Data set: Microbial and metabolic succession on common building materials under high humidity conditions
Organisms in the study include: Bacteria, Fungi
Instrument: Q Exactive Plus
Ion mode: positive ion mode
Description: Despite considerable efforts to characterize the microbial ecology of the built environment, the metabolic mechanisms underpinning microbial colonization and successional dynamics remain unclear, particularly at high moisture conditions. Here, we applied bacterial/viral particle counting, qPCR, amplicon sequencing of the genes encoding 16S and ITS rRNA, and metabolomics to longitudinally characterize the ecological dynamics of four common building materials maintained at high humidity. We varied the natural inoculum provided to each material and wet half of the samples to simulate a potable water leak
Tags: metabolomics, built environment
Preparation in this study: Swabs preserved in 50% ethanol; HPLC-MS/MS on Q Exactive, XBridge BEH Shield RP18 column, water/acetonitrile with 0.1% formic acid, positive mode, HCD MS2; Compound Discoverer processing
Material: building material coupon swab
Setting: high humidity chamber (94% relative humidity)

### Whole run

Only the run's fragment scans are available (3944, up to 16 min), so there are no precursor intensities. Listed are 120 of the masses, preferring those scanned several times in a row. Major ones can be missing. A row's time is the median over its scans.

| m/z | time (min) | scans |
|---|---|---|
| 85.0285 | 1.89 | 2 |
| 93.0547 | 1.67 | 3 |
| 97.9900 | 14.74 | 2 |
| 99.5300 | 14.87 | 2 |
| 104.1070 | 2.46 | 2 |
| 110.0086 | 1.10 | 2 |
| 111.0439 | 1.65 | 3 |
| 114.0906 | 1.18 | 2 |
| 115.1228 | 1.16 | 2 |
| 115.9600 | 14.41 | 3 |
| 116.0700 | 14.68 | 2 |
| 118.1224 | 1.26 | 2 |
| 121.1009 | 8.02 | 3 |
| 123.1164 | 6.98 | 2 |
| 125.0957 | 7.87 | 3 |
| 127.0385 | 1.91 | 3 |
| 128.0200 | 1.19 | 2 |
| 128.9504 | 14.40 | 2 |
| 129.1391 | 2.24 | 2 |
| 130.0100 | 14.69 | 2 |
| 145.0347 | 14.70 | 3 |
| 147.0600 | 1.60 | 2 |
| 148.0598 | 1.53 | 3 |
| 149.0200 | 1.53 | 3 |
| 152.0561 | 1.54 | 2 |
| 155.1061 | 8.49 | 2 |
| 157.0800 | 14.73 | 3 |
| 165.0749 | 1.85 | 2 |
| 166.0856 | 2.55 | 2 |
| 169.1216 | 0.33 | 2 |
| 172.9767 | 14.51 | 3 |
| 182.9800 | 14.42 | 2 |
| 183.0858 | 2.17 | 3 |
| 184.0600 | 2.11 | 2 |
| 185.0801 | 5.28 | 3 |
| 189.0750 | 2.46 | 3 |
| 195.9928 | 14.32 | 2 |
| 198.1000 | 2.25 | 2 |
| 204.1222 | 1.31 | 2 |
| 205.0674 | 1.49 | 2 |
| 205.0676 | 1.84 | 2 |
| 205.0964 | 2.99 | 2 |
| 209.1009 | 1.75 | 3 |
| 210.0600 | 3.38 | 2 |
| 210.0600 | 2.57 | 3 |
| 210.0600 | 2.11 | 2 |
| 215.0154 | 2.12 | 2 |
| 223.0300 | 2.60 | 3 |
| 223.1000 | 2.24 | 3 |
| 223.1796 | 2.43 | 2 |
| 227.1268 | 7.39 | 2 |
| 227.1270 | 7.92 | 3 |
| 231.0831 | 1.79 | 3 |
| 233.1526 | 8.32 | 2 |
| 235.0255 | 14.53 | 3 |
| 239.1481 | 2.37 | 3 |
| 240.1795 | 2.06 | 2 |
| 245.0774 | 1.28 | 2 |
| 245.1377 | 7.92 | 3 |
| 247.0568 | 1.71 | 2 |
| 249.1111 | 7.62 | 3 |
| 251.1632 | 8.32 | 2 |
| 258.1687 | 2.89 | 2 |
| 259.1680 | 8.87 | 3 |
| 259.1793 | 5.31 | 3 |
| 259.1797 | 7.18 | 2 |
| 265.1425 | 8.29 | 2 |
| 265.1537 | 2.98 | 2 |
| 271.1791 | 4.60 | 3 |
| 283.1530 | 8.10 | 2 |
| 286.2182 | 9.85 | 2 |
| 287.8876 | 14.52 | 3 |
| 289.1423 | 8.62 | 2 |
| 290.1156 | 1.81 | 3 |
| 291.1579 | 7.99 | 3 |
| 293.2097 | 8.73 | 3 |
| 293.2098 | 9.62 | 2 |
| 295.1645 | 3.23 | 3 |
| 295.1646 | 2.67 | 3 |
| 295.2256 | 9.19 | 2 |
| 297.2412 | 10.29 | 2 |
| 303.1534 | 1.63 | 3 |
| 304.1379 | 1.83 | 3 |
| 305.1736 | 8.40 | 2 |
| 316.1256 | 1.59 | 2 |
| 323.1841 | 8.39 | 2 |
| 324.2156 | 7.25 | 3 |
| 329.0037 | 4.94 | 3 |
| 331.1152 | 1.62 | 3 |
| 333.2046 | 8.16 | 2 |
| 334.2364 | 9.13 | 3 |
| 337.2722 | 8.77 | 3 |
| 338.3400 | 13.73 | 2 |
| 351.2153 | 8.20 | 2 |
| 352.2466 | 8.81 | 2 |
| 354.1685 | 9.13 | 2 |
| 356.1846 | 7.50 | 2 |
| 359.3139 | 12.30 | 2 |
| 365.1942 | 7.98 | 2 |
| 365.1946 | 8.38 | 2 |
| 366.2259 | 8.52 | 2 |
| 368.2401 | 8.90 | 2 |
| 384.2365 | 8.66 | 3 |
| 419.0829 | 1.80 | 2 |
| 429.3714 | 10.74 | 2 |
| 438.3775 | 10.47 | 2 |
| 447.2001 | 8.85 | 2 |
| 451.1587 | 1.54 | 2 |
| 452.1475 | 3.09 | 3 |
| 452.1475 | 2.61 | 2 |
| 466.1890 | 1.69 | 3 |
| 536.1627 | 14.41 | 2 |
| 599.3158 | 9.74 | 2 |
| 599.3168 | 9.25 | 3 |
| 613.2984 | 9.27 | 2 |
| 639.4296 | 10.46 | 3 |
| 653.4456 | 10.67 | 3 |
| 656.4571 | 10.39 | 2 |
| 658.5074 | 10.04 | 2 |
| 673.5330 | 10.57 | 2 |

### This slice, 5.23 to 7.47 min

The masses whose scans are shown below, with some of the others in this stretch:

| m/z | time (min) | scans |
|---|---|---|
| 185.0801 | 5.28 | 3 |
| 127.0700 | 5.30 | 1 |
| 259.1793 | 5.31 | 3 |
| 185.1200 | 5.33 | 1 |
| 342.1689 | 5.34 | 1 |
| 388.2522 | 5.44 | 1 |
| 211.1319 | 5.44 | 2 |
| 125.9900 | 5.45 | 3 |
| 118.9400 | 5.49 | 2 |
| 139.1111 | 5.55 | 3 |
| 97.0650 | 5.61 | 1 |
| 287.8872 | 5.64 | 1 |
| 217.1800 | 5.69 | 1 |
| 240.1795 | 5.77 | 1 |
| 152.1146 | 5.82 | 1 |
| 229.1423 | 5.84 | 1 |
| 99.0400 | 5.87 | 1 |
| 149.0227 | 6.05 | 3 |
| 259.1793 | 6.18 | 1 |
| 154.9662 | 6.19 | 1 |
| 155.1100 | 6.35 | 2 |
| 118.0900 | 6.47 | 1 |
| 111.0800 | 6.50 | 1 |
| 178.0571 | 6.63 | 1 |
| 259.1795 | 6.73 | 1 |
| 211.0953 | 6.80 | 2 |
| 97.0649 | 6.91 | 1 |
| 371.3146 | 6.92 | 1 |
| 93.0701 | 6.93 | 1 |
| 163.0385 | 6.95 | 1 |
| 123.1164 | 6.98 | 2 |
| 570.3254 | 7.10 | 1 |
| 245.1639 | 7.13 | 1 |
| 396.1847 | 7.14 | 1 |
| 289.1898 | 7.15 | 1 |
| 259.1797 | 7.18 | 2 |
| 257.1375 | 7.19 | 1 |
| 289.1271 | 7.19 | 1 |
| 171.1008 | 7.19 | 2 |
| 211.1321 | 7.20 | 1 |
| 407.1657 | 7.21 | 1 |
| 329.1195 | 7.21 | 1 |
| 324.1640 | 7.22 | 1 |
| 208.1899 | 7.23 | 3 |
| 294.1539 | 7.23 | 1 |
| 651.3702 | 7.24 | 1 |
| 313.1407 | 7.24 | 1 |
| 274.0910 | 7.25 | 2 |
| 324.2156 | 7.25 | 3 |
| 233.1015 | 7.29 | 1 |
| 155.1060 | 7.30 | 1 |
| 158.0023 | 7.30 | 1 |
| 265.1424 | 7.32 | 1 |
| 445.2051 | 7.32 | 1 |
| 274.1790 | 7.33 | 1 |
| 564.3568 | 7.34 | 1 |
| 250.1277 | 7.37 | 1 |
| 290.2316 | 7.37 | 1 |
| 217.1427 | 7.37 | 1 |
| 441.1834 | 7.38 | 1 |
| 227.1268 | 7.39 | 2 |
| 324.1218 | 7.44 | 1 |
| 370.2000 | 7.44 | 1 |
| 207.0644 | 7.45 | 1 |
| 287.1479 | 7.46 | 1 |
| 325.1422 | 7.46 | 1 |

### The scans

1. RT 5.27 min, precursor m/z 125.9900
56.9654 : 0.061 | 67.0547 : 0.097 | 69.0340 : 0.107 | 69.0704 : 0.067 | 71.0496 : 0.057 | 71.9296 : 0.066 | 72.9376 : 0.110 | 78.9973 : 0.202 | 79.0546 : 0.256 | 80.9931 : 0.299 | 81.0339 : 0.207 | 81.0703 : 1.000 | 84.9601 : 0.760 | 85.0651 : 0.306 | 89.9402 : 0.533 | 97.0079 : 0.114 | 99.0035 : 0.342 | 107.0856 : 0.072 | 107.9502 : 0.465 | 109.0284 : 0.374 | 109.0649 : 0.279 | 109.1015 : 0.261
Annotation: No confident formula. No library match.

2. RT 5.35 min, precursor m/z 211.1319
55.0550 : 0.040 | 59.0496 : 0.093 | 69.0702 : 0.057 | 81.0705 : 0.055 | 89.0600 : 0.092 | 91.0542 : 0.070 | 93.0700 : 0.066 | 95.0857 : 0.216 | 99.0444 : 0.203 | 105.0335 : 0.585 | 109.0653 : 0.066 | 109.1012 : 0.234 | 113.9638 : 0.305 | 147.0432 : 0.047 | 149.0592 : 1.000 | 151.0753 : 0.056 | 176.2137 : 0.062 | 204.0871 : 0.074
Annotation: Ion C12H19O3+, likely [M+H]+ of C12H18O3; structure open. (p = 0.90)

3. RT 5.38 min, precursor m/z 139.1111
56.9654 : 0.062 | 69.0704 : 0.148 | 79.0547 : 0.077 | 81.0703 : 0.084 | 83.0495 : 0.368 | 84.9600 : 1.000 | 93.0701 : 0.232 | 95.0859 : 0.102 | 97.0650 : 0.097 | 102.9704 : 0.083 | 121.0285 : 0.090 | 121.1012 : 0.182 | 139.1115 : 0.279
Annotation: Losses from the precursor: H2O to 121.1012, C2H6O to 93.0701, C4H8 to 83.0495. The ion is C9H15O+. (p = 1.00).
Candidates for C9H14O [M+H]+, with the chance of each:
  Trans,cis-2,6-Nonadienal, CCC=CCCC=CC=O: 0.14
  7-methyloct-6-en-1-yn-3-ol, C#CC(O)CCC=C(C)C: 0.05
  CC(C)C1C=CC(=O)CC1: 0.05
  other: 0.76

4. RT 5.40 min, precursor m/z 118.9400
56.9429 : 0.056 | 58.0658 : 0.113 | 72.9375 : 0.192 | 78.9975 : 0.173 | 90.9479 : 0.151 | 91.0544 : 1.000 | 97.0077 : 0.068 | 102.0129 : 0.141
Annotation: No confident formula. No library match.

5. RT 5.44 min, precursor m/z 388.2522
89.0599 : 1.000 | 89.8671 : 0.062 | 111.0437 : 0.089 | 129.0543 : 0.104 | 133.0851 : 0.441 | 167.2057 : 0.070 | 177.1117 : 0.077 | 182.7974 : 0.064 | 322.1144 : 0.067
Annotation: Fragments: 133.0851 C6H13O3+, 89.0599 C4H9O2+. Octaethylene glycol, OCCOCCOCCOCCOCCOCCOCCOCCO or a close isomer (C16H34O9, [M+NH4]+). (p = 0.90).
Candidates for C16H34O9 [M+NH4]+, with the chance of each:
  Octaethylene glycol, OCCOCCOCCOCCOCCOCCOCCOCCO: 0.44
  other: 0.56

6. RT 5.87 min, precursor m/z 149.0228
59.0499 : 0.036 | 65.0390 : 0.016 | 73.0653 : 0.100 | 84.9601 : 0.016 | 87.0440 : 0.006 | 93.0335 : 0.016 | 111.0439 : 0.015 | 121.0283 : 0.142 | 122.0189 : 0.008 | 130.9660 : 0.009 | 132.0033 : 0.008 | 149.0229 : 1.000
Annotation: Peaks explained: 121.0283 C7H5O2+, 93.0335 C6H5O+, 65.0390 C5H5+. The ion is C8H5O3+. (p = 0.99)

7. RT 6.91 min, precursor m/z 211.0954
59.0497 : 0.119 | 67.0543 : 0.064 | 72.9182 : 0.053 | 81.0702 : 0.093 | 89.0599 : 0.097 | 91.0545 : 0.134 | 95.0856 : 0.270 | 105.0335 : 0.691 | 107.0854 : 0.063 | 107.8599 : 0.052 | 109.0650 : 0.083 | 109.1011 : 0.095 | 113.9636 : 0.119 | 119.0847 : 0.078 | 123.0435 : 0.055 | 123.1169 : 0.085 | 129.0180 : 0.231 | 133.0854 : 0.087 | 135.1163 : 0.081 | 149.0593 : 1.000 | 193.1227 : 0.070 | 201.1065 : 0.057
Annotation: Ion C11H15O4+, likely [M+H]+ of C11H14O4; structure open. (p = 0.99).
Candidates for C11H14O4 [M+H]+, with the chance of each:
  2-(2-Hydroxyethoxy)ethyl benzoate, O=C(OCCOCCO)c1ccccc1: 0.39
  other: 0.61

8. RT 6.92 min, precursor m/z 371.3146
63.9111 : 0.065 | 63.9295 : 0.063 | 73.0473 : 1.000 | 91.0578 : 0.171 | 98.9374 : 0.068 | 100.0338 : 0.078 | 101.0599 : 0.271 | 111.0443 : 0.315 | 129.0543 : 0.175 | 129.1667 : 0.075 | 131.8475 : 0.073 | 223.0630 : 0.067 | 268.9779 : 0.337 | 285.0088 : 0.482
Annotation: Reads as siloxane background ion. (p = 0.95)

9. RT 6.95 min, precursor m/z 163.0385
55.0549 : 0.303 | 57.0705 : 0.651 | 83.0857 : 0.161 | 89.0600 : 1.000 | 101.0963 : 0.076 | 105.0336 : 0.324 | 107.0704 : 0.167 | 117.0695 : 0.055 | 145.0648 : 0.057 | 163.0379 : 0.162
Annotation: By mass alone: 89.0600 C4H9O2+, 55.0549 C4H7+. Often a marker: 89.0600 (polyethylene glycol unit); isomers are possible. No confident formula. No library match.

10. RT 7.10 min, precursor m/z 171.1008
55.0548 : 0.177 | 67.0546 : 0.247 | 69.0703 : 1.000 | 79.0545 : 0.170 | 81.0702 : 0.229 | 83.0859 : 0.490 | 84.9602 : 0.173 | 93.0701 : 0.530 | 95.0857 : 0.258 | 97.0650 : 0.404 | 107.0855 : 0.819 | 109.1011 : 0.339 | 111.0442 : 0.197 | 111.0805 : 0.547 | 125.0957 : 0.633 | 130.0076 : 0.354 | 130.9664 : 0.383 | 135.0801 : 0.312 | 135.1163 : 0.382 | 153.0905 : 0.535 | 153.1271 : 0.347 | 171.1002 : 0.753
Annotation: Ion C9H15O3+, likely [M+H]+ of C9H14O3; structure open. (p = 0.92).
Candidates for C9H14O3 [M+H]+, with the chance of each:
  4-hydroxybut-2-enyl 2-methylbut-2-enoate, CC=C(C)C(=O)OCC=CCO: 0.18
  [(Z)-hex-2-enyl] 2-oxopropanoate, CCCC=CCOC(=O)C(C)=O: 0.04
  other: 0.78

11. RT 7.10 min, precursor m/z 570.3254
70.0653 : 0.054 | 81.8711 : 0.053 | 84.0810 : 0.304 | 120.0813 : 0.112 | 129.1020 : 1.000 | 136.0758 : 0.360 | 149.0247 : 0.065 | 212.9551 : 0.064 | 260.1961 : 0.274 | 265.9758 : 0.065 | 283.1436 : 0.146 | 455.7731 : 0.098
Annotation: Ion C30H44N5O6+, likely [M+H]+ of C30H43N5O6; structure open. (p = 0.98).
Candidates for C30H43N5O6 [M+H]+, with the chance of each:
  CC(C)CC(NC(=O)C(CCCCN)NC(=O)C(Cc1ccccc1)NC(=O)C(N)Cc1ccc(O)cc1)C(=O)O (in silico): 0.11
  CCC(C)C(NC(=O)C(CCCCN)NC(=O)C(Cc1ccccc1)NC(=O)C(N)Cc1ccc(O)cc1)C(=O)O (in silico): 0.05
  other: 0.84

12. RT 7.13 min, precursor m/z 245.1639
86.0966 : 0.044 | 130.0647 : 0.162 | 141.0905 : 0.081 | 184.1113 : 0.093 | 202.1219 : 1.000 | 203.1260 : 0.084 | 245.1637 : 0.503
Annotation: Ion C15H21N2O+, likely [M+H]+ of C15H20N2O; structure open. (p = 0.81)

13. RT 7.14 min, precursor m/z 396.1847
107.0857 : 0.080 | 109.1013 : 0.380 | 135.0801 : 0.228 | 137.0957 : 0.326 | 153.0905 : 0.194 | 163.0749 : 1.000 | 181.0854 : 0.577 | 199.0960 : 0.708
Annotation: Ion C16H30NO10+, likely [M+NH4]+ of C16H26O10; structure open. (p = 0.97)

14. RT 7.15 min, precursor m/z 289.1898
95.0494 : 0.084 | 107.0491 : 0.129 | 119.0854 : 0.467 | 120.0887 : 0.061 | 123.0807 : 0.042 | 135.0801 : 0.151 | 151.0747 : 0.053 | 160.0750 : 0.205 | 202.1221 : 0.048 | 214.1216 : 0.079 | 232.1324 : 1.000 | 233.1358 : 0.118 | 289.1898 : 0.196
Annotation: By mass alone: 119.0854 C9H11+, 107.0491 C7H7O+, 95.0494 C6H7O+. Formula candidates: C17H25N2O2+, score 0.55. If right, neutral C17H24N2O2, [M+H]+. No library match.

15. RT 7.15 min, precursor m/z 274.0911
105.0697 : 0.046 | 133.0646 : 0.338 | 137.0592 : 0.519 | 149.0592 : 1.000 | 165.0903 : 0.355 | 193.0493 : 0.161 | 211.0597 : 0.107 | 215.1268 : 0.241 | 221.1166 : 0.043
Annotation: Assigned ions: 211.0597 C10H11O5+, 193.0493 C10H9O4+, 165.0903 C10H13O2+, 149.0592 C9H9O2+, 137.0592 C8H9O2+, 133.0646 C9H9O+. Ion C11H16NO7+, likely [M+NH4]+ of C11H12O7; structure open. (p = 0.80)

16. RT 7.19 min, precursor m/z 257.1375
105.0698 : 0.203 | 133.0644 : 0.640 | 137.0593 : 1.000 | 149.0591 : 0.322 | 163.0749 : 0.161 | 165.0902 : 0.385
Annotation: Assigned product ions: 165.0902 C10H13O2+, 137.0593 C8H9O2+, 133.0644 C9H9O+, 105.0698 C8H9+. [M+H]+ of C13H20O5; best candidate, uncertain: 2-[4-(3-Hydroxypropyl)-2-methoxyphenoxy]-1,3-propanediol, COc1cc(CCCO)ccc1OC(CO)CO. (p = 0.62).
Candidates for C13H20O5 [M+H]+, with the chance of each:
  2-[4-(3-Hydroxypropyl)-2-methoxyphenoxy]-1,3-propanediol, COc1cc(CCCO)ccc1OC(CO)CO: 0.62
  other: 0.38

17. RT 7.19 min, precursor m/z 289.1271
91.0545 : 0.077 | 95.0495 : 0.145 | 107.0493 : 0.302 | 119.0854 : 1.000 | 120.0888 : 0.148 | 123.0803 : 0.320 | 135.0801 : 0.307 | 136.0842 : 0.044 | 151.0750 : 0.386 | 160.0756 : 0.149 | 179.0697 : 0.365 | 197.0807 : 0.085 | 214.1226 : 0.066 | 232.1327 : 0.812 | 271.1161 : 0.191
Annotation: Appears at about the same time as scan 12, and together they fit one molecule, C15H20N2O, as [M+H]+ there and [M+2Na-H]+ here. From this scan alone: Ion C13H21O7+, likely [M+H]+ of C13H20O7; structure open. (p = 0.91)

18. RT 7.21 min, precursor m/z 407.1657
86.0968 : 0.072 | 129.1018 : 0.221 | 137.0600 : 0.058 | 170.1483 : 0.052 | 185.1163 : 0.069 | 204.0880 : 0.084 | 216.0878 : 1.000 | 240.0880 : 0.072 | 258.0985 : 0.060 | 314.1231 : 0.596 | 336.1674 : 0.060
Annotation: By mass alone: 137.0600 C8H9O2+, 86.0968 C5H12N+. No confident formula. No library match.

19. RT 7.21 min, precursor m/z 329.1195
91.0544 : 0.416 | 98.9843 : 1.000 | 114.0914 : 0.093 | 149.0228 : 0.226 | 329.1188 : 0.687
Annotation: A weak lead: MG 10:2;O4, C13H22O8, [M+Na]+. Another ion of the same compound would help confirm this. (p = 0.50)

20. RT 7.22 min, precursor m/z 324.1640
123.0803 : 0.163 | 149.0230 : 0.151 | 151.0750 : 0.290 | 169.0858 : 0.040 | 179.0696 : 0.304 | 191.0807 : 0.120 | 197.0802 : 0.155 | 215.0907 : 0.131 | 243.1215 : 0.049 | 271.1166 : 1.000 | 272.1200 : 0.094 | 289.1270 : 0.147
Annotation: Elutes with scan 19, and together they fit one molecule, C13H22O8, as [M+Na]+ there and [M+NH4]+ here. Losses from the precursor: H2O + NH3 to 289.1270. A weak lead: MG 10:2;O4, C13H22O8, [M+NH4]+. (p = 0.54)

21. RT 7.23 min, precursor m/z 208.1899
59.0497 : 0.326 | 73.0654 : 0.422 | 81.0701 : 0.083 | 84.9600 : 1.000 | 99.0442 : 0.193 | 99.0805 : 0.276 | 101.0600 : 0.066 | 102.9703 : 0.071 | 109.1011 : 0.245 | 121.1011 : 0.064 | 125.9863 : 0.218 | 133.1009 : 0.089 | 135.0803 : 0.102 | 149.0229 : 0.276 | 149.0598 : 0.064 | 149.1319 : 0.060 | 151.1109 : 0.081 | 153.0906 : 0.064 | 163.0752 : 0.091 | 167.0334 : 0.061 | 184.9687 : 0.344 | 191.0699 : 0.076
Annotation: Best ion formula, uncertain: C10H26NO3+. A better scan would help confirm this. Some main peaks are unassigned, so the spectrum may be mixed.

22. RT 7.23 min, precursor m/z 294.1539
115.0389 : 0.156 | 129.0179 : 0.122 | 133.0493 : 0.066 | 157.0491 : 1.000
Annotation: [M+NH4]+ of C12H20O7, probably Triethyl citrate, CCOC(=O)CC(O)(CC(=O)OCC)C(=O)OCC. (p = 0.88). Likely class: Carboxylic acids and derivatives.
Candidates for C12H20O7 [M+NH4]+, with the chance of each:
  Triethyl citrate, CCOC(=O)CC(O)(CC(=O)OCC)C(=O)OCC: 0.88
  other: 0.12

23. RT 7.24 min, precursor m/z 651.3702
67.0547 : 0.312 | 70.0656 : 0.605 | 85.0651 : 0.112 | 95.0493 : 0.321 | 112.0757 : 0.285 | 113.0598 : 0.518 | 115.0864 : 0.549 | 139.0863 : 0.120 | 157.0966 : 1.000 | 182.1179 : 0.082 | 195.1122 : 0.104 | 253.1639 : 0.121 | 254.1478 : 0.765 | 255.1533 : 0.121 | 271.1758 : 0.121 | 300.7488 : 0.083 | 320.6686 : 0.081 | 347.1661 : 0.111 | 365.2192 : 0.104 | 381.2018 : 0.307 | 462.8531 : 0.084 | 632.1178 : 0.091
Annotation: By mass alone: 115.0864 C5H11N2O+, 113.0598 C6H9O2+, 95.0493 C6H7O+, 70.0656 C4H8N+, 67.0547 C5H7+. Often a marker: 70.0656 (proline immonium); isomers are possible. No confident formula. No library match.

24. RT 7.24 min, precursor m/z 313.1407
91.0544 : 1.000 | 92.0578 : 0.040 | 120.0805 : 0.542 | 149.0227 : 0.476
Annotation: By mass alone: 120.0805 C8H10N+, 91.0544 C7H7+. Often a marker: 120.0805 (phenylalanine immonium), 91.0544 (benzyl or tropylium); isomers are possible. No confident formula. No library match.

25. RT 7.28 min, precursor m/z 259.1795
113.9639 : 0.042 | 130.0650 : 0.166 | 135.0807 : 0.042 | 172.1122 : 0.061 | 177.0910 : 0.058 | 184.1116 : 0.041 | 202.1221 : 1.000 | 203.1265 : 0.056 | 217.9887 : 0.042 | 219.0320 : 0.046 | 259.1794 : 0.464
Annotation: Ion C16H23N2O+, likely [M+H]+ of C16H22N2O; structure open. (p = 0.70)

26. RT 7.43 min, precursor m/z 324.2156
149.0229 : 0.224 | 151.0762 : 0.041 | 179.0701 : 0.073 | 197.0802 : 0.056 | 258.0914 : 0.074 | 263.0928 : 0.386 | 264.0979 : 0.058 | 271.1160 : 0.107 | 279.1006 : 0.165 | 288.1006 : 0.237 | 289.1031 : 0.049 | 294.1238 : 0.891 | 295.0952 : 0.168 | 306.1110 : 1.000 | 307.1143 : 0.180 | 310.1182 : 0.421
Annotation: Ion C18H30NO4+, likely [M+NH4]+ of C18H26O4; structure open. Some main peaks are unassigned, so the spectrum may be mixed.

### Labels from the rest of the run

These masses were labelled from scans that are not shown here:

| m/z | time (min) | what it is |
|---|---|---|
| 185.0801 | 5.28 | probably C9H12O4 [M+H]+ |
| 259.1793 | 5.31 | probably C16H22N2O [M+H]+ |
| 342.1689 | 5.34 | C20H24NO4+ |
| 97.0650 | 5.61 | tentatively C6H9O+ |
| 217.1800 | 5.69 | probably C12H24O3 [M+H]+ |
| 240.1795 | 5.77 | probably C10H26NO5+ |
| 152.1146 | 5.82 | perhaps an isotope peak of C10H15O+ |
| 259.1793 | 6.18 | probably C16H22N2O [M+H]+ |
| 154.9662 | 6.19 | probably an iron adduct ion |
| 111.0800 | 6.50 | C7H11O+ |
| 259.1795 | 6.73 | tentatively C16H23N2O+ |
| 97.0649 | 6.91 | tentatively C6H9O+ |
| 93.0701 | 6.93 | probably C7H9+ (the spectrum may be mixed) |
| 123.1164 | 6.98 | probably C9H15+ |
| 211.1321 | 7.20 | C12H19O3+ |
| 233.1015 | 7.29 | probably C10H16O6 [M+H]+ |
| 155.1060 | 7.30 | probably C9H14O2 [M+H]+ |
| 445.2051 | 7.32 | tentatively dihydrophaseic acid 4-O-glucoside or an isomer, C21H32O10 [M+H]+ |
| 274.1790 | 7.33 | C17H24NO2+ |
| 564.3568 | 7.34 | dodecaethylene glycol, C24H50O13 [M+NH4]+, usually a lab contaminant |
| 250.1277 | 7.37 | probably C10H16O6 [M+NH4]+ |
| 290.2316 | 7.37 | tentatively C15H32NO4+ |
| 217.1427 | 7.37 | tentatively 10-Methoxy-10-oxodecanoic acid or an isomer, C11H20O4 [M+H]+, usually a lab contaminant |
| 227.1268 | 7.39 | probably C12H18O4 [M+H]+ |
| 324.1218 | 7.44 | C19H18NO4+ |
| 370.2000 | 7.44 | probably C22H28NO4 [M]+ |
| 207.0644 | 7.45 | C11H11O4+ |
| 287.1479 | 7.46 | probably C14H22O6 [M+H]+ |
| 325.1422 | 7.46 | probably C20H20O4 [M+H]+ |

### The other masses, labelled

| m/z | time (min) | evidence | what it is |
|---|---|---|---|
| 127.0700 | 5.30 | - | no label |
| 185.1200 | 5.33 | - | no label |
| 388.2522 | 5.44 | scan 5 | Octaethylene glycol or an isomer, C16H34O9 [M+NH4]+, usually a lab contaminant |
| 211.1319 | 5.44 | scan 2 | probably C12H18O3 [M+H]+ |
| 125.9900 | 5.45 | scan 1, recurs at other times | no label (perhaps background, or a peak's tail) |
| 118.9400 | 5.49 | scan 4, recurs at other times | no label (perhaps background, or a peak's tail) |
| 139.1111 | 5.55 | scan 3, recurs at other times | C9H15O+ (perhaps background, or a peak's tail) |
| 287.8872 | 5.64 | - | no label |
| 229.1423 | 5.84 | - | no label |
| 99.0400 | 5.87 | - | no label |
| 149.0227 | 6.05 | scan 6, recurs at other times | C8H5O3+ (perhaps background, or a peak's tail) |
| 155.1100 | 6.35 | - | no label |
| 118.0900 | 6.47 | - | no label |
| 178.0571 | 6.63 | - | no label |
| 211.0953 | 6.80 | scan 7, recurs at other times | probably C11H14O4 [M+H]+ (perhaps background, or a peak's tail) |
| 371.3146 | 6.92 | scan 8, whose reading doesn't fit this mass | no label |
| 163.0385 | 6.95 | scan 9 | no label |
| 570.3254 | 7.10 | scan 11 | probably C30H43N5O6 [M+H]+ |
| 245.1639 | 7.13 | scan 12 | probably C15H20N2O [M+H]+ |
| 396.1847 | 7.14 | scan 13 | probably C16H26O10 [M+NH4]+ |
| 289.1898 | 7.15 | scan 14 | no label |
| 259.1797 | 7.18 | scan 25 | probably C16H22N2O [M+H]+ |
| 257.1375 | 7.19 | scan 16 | tentatively 2-[4-(3-Hydroxypropyl)-2-methoxyphenoxy]-1,3-propanediol, C13H20O5 [M+H]+ |
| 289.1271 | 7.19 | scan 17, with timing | probably [M+H-H2O]+ of the molecule that gives 324.1640 (tentatively MG 10:2;O4) |
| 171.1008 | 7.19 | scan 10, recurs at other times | probably C9H14O3 [M+H]+ (perhaps background, or a peak's tail) |
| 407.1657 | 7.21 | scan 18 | no label |
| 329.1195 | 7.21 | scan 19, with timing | probably [M+Na]+ of the molecule that gives 324.1640 (tentatively MG 10:2;O4) |
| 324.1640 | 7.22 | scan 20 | tentatively MG 10:2;O4, C13H22O8 [M+NH4]+ |
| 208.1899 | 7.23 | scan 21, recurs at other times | tentatively C10H26NO3+ (the spectrum may be mixed) (perhaps background, or a peak's tail) |
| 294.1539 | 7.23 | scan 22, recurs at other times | likely Triethyl citrate, C12H20O7 [M+NH4]+, usually a lab contaminant (perhaps background, or a peak's tail) |
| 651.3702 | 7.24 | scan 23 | no label |
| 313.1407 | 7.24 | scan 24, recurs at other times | no label (perhaps background, or a peak's tail) |
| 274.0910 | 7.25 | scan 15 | probably C11H12O7 [M+NH4]+ |
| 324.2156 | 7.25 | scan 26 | probably C18H26O4 [M+NH4]+ (the spectrum may be mixed) |
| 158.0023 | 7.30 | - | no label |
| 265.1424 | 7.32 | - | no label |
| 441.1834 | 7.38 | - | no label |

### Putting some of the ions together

- At 7.22 min, 3 masses probably come from one molecule, tentatively MG 10:2;O4 (C13H22O8): 324.1640 [M+NH4]+, 329.1195 [M+Na]+ and 289.1271 [M+H-H2O]+.